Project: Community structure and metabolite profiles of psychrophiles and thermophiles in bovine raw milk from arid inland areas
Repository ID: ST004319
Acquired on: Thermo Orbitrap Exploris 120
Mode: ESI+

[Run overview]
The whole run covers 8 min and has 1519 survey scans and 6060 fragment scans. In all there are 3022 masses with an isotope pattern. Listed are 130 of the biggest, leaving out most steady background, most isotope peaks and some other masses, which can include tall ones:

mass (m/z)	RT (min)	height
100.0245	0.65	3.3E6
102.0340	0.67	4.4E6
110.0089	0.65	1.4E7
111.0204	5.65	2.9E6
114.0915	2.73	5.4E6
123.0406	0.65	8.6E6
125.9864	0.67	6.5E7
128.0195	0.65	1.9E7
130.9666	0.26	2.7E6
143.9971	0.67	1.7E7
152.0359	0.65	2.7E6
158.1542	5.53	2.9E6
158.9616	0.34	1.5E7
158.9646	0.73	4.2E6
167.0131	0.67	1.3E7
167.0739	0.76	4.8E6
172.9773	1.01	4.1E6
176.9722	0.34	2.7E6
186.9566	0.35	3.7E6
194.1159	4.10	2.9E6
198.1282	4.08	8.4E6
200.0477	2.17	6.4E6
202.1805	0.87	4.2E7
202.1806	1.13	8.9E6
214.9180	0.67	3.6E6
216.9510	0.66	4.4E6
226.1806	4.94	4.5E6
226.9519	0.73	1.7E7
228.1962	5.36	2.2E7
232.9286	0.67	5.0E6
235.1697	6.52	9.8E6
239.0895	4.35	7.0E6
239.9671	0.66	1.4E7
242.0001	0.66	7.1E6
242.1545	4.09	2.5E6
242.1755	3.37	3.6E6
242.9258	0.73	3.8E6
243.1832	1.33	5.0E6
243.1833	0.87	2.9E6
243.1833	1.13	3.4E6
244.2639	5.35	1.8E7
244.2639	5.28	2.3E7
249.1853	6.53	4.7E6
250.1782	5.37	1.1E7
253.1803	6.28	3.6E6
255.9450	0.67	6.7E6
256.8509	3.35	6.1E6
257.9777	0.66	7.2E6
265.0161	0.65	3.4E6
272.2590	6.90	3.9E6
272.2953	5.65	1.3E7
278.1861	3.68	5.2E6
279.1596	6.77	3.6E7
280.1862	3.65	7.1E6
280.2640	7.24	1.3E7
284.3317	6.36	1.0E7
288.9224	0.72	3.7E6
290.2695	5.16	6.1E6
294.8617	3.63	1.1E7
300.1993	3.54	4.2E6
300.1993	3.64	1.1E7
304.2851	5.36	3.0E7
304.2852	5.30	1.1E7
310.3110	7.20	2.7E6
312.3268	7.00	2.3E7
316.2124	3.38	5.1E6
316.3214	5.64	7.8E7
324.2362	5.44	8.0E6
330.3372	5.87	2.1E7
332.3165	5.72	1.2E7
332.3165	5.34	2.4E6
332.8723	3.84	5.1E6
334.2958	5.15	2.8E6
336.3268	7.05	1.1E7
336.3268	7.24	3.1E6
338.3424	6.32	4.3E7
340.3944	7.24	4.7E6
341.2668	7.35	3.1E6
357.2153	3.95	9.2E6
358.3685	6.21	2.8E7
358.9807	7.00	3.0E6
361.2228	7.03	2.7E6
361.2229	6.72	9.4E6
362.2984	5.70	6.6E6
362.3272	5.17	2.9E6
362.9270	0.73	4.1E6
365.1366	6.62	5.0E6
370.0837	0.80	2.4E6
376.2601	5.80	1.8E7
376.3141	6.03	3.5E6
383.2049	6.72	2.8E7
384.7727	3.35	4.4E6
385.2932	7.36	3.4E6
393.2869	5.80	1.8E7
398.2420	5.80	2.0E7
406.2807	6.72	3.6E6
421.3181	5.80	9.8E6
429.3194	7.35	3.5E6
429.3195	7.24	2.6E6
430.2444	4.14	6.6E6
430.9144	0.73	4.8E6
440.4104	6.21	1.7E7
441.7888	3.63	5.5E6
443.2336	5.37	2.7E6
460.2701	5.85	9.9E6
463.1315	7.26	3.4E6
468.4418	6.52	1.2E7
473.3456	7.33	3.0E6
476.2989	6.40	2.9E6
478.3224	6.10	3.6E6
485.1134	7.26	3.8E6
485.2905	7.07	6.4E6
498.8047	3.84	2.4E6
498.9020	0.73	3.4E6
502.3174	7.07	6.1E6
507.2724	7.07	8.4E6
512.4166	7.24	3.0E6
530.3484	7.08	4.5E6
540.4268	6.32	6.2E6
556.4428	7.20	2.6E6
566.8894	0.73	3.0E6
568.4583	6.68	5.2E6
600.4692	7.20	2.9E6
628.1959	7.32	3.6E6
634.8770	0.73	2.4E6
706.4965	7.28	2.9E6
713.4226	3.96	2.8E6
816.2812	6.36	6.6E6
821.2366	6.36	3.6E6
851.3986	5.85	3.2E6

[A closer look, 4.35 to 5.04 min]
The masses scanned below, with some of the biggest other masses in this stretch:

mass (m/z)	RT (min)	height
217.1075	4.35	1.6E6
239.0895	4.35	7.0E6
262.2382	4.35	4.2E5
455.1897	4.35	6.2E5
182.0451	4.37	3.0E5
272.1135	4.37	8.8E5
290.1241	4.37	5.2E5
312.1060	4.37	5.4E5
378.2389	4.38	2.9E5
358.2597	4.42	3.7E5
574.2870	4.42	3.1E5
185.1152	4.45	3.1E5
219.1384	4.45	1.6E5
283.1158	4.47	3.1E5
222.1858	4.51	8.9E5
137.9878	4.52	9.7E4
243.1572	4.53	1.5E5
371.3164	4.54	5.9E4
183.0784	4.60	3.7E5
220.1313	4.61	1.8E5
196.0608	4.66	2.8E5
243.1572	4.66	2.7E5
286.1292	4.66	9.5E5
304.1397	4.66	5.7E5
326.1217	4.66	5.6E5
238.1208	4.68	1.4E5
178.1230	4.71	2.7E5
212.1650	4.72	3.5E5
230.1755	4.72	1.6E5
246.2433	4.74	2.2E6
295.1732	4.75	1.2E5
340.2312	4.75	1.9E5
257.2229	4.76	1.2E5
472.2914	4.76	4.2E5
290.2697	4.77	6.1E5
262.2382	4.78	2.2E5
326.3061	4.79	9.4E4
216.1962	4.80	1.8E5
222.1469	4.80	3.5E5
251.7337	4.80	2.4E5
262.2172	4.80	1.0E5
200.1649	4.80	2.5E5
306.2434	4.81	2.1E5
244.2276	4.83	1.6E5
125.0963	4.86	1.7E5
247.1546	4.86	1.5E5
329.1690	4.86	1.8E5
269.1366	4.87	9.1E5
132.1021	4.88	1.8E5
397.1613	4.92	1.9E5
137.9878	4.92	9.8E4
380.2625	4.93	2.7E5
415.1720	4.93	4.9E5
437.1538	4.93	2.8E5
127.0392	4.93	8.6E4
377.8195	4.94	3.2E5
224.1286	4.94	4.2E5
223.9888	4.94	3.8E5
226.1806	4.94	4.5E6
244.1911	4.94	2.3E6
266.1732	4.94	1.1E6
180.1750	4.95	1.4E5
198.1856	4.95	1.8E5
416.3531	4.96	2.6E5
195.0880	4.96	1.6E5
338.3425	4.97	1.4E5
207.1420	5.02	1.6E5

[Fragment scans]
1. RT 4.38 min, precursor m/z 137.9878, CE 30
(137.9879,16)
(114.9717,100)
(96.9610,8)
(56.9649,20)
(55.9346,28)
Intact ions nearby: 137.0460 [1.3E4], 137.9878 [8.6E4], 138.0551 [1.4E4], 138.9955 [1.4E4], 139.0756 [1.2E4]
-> Reads as inorganic or metal-containing ion. Estimated probability 0.80.

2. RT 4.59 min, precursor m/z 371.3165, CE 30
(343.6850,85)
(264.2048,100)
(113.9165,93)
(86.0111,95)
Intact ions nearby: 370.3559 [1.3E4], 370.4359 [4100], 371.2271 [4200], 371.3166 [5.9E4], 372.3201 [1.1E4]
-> Tentative composition C22H43O4+. Much of the strong signal is not assigned to this ion.

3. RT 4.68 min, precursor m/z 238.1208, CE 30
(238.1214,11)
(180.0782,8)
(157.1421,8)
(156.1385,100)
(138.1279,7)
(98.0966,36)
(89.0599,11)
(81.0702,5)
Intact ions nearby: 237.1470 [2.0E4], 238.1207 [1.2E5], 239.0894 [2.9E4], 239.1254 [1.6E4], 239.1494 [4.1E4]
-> Ion formula C11H21KNO2+; adduct and structure open. This ion alone may not settle the call. Estimated probability 0.96.
Annotated peaks:
- 238.1214 C11H21KNO2+ precursor
- 180.0782 C8H15KNO+ (loss of C3H6O)
- 156.1385 C9H18NO+ (loss of C2H3KO)
- 138.1279 C9H16N+ (loss of C2H5KO2)
- 98.0966 C6H12N+
- 81.0702 C6H9+

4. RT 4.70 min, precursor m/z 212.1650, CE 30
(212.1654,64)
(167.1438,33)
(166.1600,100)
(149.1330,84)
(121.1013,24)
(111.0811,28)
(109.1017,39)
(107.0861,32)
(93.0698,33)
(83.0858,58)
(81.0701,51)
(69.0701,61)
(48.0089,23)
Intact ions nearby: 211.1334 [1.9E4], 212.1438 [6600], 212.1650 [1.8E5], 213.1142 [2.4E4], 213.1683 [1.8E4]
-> Ion formula C12H22NO2+; adduct and structure open. Estimated probability 1.00.
Annotated peaks:
- 212.1654 C12H22NO2+ precursor
- 167.1438 C11H19O+ (loss of CH3NO)
- 166.1600 C11H20N+ (loss of CH2O2)
- 149.1330 C11H17+ (loss of CH5NO2)
- 121.1013 C9H13+ (loss of C3H9NO2)
- 111.0811 C7H11O+
- 109.1017 C8H13+
- 107.0861 C8H11+
- 93.0698 C7H9+
- 83.0858 C6H11+
- 81.0701 C6H9+
- 69.0701 C5H9+

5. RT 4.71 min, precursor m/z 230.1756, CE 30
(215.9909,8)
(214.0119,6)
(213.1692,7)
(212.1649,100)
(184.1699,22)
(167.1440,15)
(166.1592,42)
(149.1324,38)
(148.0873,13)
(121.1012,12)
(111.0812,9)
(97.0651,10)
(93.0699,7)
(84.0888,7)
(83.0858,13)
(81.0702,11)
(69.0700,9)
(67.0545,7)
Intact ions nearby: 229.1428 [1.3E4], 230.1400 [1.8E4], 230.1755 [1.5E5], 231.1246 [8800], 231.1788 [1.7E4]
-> C12H24NO3+; most likely C12H23NO3 as [M+H]+. No structure assigned. Estimated probability 0.94. Class: Fatty Acyls.
Possible structures for C12H23NO3 [M+H]+ (probability):
- 12-amino-12-oxododecanoic acid, NC(=O)CCCCCCCCCCC(=O)O (in silico) (21%)
- other (79%)
Annotated peaks:
- 212.1649 C12H22NO2+ (loss of H2O)
- 184.1699 C11H22NO+ (loss of CH2O2)
- 167.1440 C11H19O+ (loss of CH5NO2)
- 166.1592 C11H20N+ (loss of CH2O2 + H2O)
- 149.1324 C11H17+
- 121.1012 C9H13+
- 111.0812 C7H11O+
- 97.0651 C6H9O+
- 93.0699 C7H9+
- 83.0858 C6H11+
- 81.0702 C6H9+
- 69.0700 C5H9+
- 67.0545 C5H7+

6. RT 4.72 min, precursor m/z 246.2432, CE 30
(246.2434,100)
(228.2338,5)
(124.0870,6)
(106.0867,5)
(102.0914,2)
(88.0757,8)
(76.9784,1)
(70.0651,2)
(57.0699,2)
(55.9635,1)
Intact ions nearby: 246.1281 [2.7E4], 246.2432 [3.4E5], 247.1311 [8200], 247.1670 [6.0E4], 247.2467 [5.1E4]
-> Ion formula C14H32NO2+; adduct and structure open. Estimated probability 1.00. Class: Fatty Acyls.
Annotated peaks:
- 246.2434 C14H32NO2+ precursor
- 57.0699 C4H9+

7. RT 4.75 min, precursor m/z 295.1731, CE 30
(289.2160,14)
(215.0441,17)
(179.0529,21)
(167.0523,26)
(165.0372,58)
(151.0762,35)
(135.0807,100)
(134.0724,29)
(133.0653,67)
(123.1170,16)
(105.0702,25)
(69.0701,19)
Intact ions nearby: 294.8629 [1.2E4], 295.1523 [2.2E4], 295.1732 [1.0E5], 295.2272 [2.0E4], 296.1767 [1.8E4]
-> Tentative composition C17H27O2S+. Estimated probability 0.79.
Annotated peaks:
- 179.0529 C10H11OS+
- 167.0523 C9H11OS+
- 165.0372 C9H9OS+
- 151.0762 C9H11O2+
- 135.0807 C9H11O+
- 134.0724 C9H10O+•
- 133.0653 C9H9O+
- 123.1170 C9H15+
- 105.0702 C8H9+
- 69.0701 C5H9+

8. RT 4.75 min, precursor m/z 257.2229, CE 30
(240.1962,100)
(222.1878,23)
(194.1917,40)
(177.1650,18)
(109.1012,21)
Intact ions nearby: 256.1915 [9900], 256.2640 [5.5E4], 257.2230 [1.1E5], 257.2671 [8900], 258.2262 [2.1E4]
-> Ion formula C14H29N2O2+; adduct and structure open. Estimated probability 0.95.
Annotated peaks:
- 240.1962 C14H26NO2+ (loss of NH3)
- 177.1650 C13H21+
- 109.1012 C8H13+

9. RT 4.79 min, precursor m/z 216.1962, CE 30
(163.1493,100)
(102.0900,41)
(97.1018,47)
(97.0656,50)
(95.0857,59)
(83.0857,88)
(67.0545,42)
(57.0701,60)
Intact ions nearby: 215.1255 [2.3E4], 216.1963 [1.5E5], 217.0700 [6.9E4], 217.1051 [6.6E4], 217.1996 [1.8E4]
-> Ion formula C12H26NO2+; adduct and structure open. Estimated probability 0.99.
Possible structures (probability):
- 11-aminododecanoic acid, CC(N)CCCCCCCCCC(=O)O as [M+H]+ (4%)
- gamma-Dodecalactone, CCCCCCCCC1CCC(=O)O1 as [M+NH4]+ (4%)
- Menthyl acetate, CC(=O)OC1CC(C)CCC1C(C)C as [M+NH4]+ (3%)
- other (89%)
Annotated peaks:
- 163.1493 C12H19+ (loss of 2 H2O + NH3)
- 97.1018 C7H13+
- 97.0656 C6H9O+
- 95.0857 C7H11+
- 83.0857 C6H11+
- 67.0545 C5H7+
- 57.0701 C4H9+

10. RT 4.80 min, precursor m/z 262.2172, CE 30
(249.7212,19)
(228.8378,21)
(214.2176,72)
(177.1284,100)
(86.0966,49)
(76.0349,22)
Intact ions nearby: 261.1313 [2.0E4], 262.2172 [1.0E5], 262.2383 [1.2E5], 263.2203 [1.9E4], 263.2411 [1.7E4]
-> Ion formula C17H28NO+; adduct and structure open. Estimated probability 0.94.
Possible structures for C17H27NO [M+H]+ (probability):
- 2-tert-butyl-4-methyl-6-(piperidin-1-ylmethyl)phenol, Cc1cc(CN2CCCCC2)c(O)c(C(C)(C)C)c1 (19%)
- other (81%)
Annotated peaks:
- 177.1284 C12H17O+ (loss of C5H11N)
- 86.0966 C5H12N+

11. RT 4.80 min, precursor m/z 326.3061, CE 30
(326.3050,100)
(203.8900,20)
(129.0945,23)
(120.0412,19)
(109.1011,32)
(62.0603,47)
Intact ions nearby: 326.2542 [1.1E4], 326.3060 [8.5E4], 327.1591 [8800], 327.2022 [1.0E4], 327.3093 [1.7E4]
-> Level 3: NAE 18:1 | C20H39NO2 | [M+H]+. Double-bond position and branching are not determined.
Annotated peaks:
- 326.3050 C20H40NO2+ precursor
- 109.1011 C8H13+
- 62.0603 C2H8NO+

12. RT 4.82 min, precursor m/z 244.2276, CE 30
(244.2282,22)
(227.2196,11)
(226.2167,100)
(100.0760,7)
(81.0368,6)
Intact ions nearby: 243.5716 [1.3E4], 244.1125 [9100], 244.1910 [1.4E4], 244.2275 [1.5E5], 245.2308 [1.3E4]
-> C14H30NO2+; most likely C14H29NO2 as [M+H]+. No structure assigned. Estimated probability 0.95.
Annotated peaks:
- 244.2282 C14H30NO2+ precursor
- 226.2167 C14H28NO+ (loss of H2O)
- 100.0760 C5H10NO+

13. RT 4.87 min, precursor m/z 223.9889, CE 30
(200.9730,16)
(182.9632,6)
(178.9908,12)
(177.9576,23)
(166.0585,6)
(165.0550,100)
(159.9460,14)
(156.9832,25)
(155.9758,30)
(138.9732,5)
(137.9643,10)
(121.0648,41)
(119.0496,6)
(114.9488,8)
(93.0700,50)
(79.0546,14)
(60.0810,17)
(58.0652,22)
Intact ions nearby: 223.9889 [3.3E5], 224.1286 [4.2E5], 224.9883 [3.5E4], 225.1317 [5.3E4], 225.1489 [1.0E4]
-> No confident match or formula. The spectrum may be mixed.

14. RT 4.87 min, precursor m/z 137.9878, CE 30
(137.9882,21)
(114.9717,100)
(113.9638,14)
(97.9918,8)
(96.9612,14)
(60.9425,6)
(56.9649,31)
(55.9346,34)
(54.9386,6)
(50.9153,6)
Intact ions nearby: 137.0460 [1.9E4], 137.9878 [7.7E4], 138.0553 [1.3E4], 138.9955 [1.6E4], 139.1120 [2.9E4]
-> Reads as inorganic or metal-containing ion. Estimated probability 0.80.

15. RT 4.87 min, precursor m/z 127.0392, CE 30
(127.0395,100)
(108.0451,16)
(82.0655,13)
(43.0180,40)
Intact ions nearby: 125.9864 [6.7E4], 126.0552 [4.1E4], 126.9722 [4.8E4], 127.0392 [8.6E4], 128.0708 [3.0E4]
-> Tentative composition C6H7O3+. Estimated probability 0.80.
Annotated peaks:
- 127.0395 C6H7O3+ precursor
- 43.0180 C2H3O+ (loss of C4H4O2)

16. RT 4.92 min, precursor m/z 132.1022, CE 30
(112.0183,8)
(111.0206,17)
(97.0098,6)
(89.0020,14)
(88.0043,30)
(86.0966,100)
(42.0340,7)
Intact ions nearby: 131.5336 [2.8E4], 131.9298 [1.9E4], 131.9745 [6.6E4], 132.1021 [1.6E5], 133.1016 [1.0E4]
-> C6H14NO2+; most likely C6H13NO2 as [M+H]+. No structure assigned. Estimated probability 0.97. Class: Carboxylic acids and derivatives.
Possible structures for C6H13NO2 [M+H]+ (probability):
- Leucine, CC(C)CC(N)C(=O)O (13%)
- Isoleucine, CCC(C)C(N)C(=O)O (6%)
- Norleucine, CCCCC(N)C(=O)O (4%)
- other (77%)
Annotated peaks:
- 86.0966 C5H12N+ (loss of CH2O2)
- 42.0340 C2H4N+ (loss of C4H10O2)

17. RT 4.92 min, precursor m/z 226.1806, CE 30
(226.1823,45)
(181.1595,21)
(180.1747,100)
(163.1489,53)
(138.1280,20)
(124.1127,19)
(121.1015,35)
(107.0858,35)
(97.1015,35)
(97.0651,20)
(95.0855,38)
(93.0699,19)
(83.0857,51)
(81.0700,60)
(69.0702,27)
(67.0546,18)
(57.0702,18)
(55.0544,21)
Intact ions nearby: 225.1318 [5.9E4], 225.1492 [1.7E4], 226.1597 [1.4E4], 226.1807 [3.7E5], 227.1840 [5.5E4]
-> Ion formula C13H24NO2+; adduct and structure open. Estimated probability 1.00.
Annotated peaks:
- 226.1823 C13H24NO2+ precursor
- 181.1595 C12H21O+ (loss of CH3NO)
- 180.1747 C12H22N+ (loss of CH2O2)
- 163.1489 C12H19+ (loss of CH5NO2)
- 138.1280 C9H16N+ (loss of C4H8O2)
- 124.1127 C8H14N+
- 121.1015 C9H13+
- 107.0858 C8H11+
- 97.1015 C7H13+
- 97.0651 C6H9O+
- 95.0855 C7H11+
- 93.0699 C7H9+
- 83.0857 C6H11+
- 81.0700 C6H9+
- 69.0702 C5H9+
- 67.0546 C5H7+
- 57.0702 C4H9+
- 55.0544 C4H7+

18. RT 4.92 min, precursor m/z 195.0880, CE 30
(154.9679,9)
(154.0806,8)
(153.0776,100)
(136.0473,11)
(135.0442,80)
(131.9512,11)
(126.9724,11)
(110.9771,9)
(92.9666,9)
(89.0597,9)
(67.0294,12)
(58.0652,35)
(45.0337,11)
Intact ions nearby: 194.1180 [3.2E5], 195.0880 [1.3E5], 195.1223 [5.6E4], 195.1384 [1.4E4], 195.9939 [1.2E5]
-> Ion formula C8H11N4O2+; adduct and structure open. Estimated probability 0.93.
Annotated peaks:
- 153.0776 C6H9N4O+ (loss of C2H2O)
- 67.0294 C3H3N2+
- 58.0652 C3H8N+
- 45.0337 C2H5O+

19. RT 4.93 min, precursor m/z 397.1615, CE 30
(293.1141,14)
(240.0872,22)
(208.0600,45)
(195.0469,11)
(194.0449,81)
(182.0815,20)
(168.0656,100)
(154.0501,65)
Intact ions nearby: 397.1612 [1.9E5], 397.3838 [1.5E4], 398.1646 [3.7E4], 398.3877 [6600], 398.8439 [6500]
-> Ion formula C18H25N2O8+; adduct and structure open. Estimated probability 0.91.
Annotated peaks:
- 293.1141 C14H17N2O5+
- 240.0872 C11H14NO5+
- 208.0600 C10H10NO4+
- 194.0449 C9H8NO4+
- 182.0815 C9H12NO3+
- 168.0656 C8H10NO3+
- 154.0501 C7H8NO3+

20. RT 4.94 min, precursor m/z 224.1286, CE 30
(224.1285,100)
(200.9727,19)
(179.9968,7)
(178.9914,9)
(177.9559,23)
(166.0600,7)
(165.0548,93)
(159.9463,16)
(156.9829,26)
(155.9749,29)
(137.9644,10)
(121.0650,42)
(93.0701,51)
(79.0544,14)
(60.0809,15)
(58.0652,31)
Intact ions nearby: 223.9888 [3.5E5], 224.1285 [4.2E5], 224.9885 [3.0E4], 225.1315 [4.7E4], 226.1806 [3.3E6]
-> Ion formula C12H18NO3+; adduct and structure open. Estimated probability 1.00.
Annotated peaks:
- 224.1285 C12H18NO3+ precursor
- 165.0548 C9H9O3+ (loss of C3H9N)
- 121.0650 C8H9O+
- 93.0701 C7H9+
- 79.0544 C6H7+
- 60.0809 C3H10N+
- 58.0652 C3H8N+

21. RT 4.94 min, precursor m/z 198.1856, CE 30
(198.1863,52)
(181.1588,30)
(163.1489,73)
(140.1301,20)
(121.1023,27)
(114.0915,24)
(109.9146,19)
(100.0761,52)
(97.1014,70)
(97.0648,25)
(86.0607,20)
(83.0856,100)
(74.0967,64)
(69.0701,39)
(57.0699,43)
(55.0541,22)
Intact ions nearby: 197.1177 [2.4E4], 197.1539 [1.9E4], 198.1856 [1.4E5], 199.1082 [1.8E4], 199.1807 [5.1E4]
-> Ion formula C12H24NO+; adduct and structure open. Estimated probability 1.00.
Annotated peaks:
- 198.1863 C12H24NO+ precursor
- 181.1588 C12H21O+ (loss of NH3)
- 163.1489 C12H19+ (loss of H2O + NH3)
- 121.1023 C9H13+
- 114.0915 C6H12NO+ (loss of C6H12)
- 100.0761 C5H10NO+ (loss of C7H14)
- 97.1014 C7H13+
- 97.0648 C6H9O+
- 86.0607 C4H8NO+
- 83.0856 C6H11+
- 74.0967 C4H12N+
- 69.0701 C5H9+
- 57.0699 C4H9+
- 55.0541 C4H7+

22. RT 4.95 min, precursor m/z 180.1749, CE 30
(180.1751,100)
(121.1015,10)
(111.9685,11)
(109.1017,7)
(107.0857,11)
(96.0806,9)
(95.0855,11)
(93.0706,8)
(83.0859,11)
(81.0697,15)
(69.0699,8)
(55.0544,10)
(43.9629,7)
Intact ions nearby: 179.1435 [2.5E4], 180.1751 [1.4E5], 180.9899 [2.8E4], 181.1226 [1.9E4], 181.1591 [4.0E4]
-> Comes out with scan 17, which has this ion among its fragments, so it may be a piece formed before the scan. Going by this scan only: Ion formula C12H22N+; adduct and structure open. Estimated probability 1.00.
Annotated peaks:
- 180.1751 C12H22N+ precursor
- 121.1015 C9H13+ (loss of C3H9N)
- 109.1017 C8H13+ (loss of C4H9N)
- 107.0857 C8H11+ (loss of C4H11N)
- 96.0806 C6H10N+ (loss of C6H12)
- 95.0855 C7H11+ (loss of C5H11N)
- 93.0706 C7H9+ (loss of C5H13N)
- 83.0859 C6H11+ (loss of C6H11N)
- 81.0697 C6H9+ (loss of C6H13N)
- 69.0699 C5H9+
- 55.0544 C4H7+

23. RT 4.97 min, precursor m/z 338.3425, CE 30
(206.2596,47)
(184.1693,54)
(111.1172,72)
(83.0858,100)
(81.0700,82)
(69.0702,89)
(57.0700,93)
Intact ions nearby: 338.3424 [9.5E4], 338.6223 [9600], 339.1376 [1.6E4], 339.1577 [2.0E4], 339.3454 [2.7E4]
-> C22H44NO+; most likely C22H43NO as [M+H]+. No structure assigned. Estimated probability 0.83.
Annotated peaks:
- 184.1693 C11H22NO+
- 111.1172 C8H15+
- 83.0858 C6H11+
- 81.0700 C6H9+
- 69.0702 C5H9+
- 57.0700 C4H9+

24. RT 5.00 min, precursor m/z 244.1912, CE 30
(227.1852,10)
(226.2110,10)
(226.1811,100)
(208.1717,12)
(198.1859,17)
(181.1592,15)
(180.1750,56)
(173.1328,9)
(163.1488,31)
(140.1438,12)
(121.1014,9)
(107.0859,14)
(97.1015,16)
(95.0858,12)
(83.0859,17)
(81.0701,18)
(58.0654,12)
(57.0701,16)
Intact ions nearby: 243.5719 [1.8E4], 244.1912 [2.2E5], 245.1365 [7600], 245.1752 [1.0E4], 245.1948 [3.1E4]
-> C13H26NO3+; most likely C13H25NO3 as [M+H]+. No structure assigned. Estimated probability 0.95. Class: Fatty Acyls.
Possible structures for C13H25NO3 [M+H]+ (probability):
- 13-amino-13-oxotridecanoic acid, NC(=O)CCCCCCCCCCCC(=O)O (in silico) (21%)
- other (79%)
Annotated peaks:
- 226.1811 C13H24NO2+ (loss of H2O)
- 198.1859 C12H24NO+ (loss of CH2O2)
- 181.1592 C12H21O+ (loss of CH5NO2)
- 180.1750 C12H22N+ (loss of CH2O2 + H2O)
- 173.1328 C13H17+
- 163.1488 C12H19+
- 140.1438 C9H18N+
- 121.1014 C9H13+
- 107.0859 C8H11+
- 97.1015 C7H13+
- 95.0858 C7H11+
- 83.0859 C6H11+
- 81.0701 C6H9+
- 58.0654 C3H8N+
- 57.0701 C4H9+

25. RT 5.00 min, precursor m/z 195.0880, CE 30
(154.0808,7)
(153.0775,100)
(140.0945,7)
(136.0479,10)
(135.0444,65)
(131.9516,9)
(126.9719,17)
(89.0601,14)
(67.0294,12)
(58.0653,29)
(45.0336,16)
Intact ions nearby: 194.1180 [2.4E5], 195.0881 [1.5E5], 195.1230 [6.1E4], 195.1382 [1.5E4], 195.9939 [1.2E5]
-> Ion formula C8H11N4O2+; adduct and structure open. Estimated probability 0.93.
Annotated peaks:
- 153.0775 C6H9N4O+ (loss of C2H2O)
- 67.0294 C3H3N2+
- 58.0653 C3H8N+
- 45.0336 C2H5O+

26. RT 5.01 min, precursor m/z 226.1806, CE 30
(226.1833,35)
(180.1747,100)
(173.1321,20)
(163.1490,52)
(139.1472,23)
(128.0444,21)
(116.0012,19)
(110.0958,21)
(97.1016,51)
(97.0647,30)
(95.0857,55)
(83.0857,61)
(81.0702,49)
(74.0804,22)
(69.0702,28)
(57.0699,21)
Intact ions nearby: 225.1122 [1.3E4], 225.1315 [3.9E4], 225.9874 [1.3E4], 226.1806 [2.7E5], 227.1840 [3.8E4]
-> Elutes with scan 24, and the two masses fit one molecule, C13H25NO3, as [M+H]+ there and [M+H-H2O]+ here. That would make the ion C13H24NO2+.
Annotated peaks:
- 180.1747 C12H22N+ (loss of CH2O2)
- 173.1321 C13H17+ (loss of 2 H2O + NH3)
- 163.1490 C12H19+ (loss of CH5NO2)
- 110.0958 C7H12N+
- 97.1016 C7H13+
- 97.0647 C6H9O+
- 95.0857 C7H11+
- 83.0857 C6H11+
- 81.0702 C6H9+
- 69.0702 C5H9+
- 57.0699 C4H9+

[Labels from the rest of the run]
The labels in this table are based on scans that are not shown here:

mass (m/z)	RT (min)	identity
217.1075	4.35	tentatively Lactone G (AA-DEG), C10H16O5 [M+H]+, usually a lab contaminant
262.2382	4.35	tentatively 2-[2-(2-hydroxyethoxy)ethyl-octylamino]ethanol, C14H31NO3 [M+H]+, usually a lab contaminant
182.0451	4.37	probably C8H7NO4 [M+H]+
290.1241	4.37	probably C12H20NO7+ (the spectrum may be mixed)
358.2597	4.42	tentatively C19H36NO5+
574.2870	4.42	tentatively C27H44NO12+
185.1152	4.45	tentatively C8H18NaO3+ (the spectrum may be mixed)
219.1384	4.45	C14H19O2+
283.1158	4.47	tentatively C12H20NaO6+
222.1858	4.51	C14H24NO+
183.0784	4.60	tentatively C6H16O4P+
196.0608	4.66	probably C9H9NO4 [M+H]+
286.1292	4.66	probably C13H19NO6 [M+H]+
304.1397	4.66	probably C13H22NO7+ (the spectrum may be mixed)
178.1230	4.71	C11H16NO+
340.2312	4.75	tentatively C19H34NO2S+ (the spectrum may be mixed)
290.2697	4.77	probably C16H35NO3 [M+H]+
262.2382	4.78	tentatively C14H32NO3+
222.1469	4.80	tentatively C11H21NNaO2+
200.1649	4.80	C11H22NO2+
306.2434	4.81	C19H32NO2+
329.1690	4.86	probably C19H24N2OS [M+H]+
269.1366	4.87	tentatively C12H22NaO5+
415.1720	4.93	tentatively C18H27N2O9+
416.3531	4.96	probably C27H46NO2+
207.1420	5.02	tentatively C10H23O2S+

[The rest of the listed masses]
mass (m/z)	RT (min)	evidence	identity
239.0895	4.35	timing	probably [M+Na]+ of the molecule that gives 217.1075 (tentatively Lactone G (AA-DEG)), usually a lab contaminant
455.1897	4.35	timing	probably [2M+Na]+ of the molecule that gives 217.1075 (tentatively Lactone G (AA-DEG)), usually a lab contaminant
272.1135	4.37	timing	probably [M+H-H2O]+ of the molecule that gives 290.1241 (C12H19NO7)
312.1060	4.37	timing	probably [M+Na]+ of the molecule that gives 290.1241 (C12H19NO7)
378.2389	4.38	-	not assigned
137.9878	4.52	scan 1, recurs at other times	probably an inorganic or metal-containing ion (perhaps background, or a peak's tail)
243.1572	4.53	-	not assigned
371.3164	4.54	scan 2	tentatively C22H43O4+ (the spectrum may be mixed)
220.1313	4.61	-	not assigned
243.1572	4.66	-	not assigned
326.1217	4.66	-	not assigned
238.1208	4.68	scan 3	probably C11H21KNO2+
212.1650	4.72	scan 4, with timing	probably [M+H-H2O]+ of the molecule that gives 230.1755 (C12H23NO3)
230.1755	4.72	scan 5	probably C12H23NO3 [M+H]+
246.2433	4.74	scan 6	C14H32NO2+
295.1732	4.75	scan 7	tentatively C17H27O2S+
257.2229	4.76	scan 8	C14H29N2O2+
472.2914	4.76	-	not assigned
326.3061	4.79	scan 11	NAE 18:1, C20H39NO2 [M+H]+
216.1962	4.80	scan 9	C12H26NO2+
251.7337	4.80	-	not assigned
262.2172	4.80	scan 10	C17H28NO+
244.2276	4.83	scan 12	probably C14H29NO2 [M+H]+
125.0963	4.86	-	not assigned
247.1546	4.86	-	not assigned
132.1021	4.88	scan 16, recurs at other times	probably C6H13NO2 [M+H]+ (perhaps background, or a peak's tail)
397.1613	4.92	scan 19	C18H25N2O8+
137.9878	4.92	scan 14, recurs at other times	probably an inorganic or metal-containing ion (perhaps background, or a peak's tail)
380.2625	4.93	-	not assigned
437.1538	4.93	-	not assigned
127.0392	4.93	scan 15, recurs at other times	tentatively C6H7O3+ (perhaps background, or a peak's tail)
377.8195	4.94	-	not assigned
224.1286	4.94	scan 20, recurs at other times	C12H18NO3+ (perhaps background, or a peak's tail)
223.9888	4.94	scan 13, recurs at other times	not assigned (perhaps background, or a peak's tail)
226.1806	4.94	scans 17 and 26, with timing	probably [M+H-H2O]+ of the molecule that gives 244.1911 (C13H25NO3)
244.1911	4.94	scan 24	probably C13H25NO3 [M+H]+
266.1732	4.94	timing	probably [M+Na]+ of the molecule that gives 244.1911 (C13H25NO3)
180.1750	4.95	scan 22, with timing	C12H22N+, probably an in-source fragment of the molecule that gives 244.1911 (C13H25NO3)
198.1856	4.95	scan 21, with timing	C12H24NO+, probably an in-source fragment of the molecule that gives 244.1911 (C13H25NO3)
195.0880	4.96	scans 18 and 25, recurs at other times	C8H11N4O2+ (perhaps background, or a peak's tail)
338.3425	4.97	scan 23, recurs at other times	probably C22H43NO [M+H]+ (perhaps background, or a peak's tail)

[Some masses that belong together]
- At 4.35 min, 3 masses probably come from one molecule, tentatively Lactone G (AA-DEG) (C10H16O5), usually a lab contaminant: 217.1075 [M+H]+, 239.0895 [M+Na]+ and 455.1897 [2M+Na]+.
- At 4.37 min, 3 masses probably come from one molecule, C12H19NO7: 290.1241 [M+H]+, 312.1060 [M+Na]+ and 272.1135 [M+H-H2O]+.
- At 4.72 min, 2 masses probably come from one molecule, C12H23NO3: 230.1755 [M+H]+ and 212.1650 [M+H-H2O]+.
- At 4.94 min, 5 masses probably come from one molecule, C13H25NO3: 244.1911 [M+H]+, 266.1732 [M+Na]+, 226.1806 [M+H-H2O]+, 180.1750 fragment and 198.1856 fragment.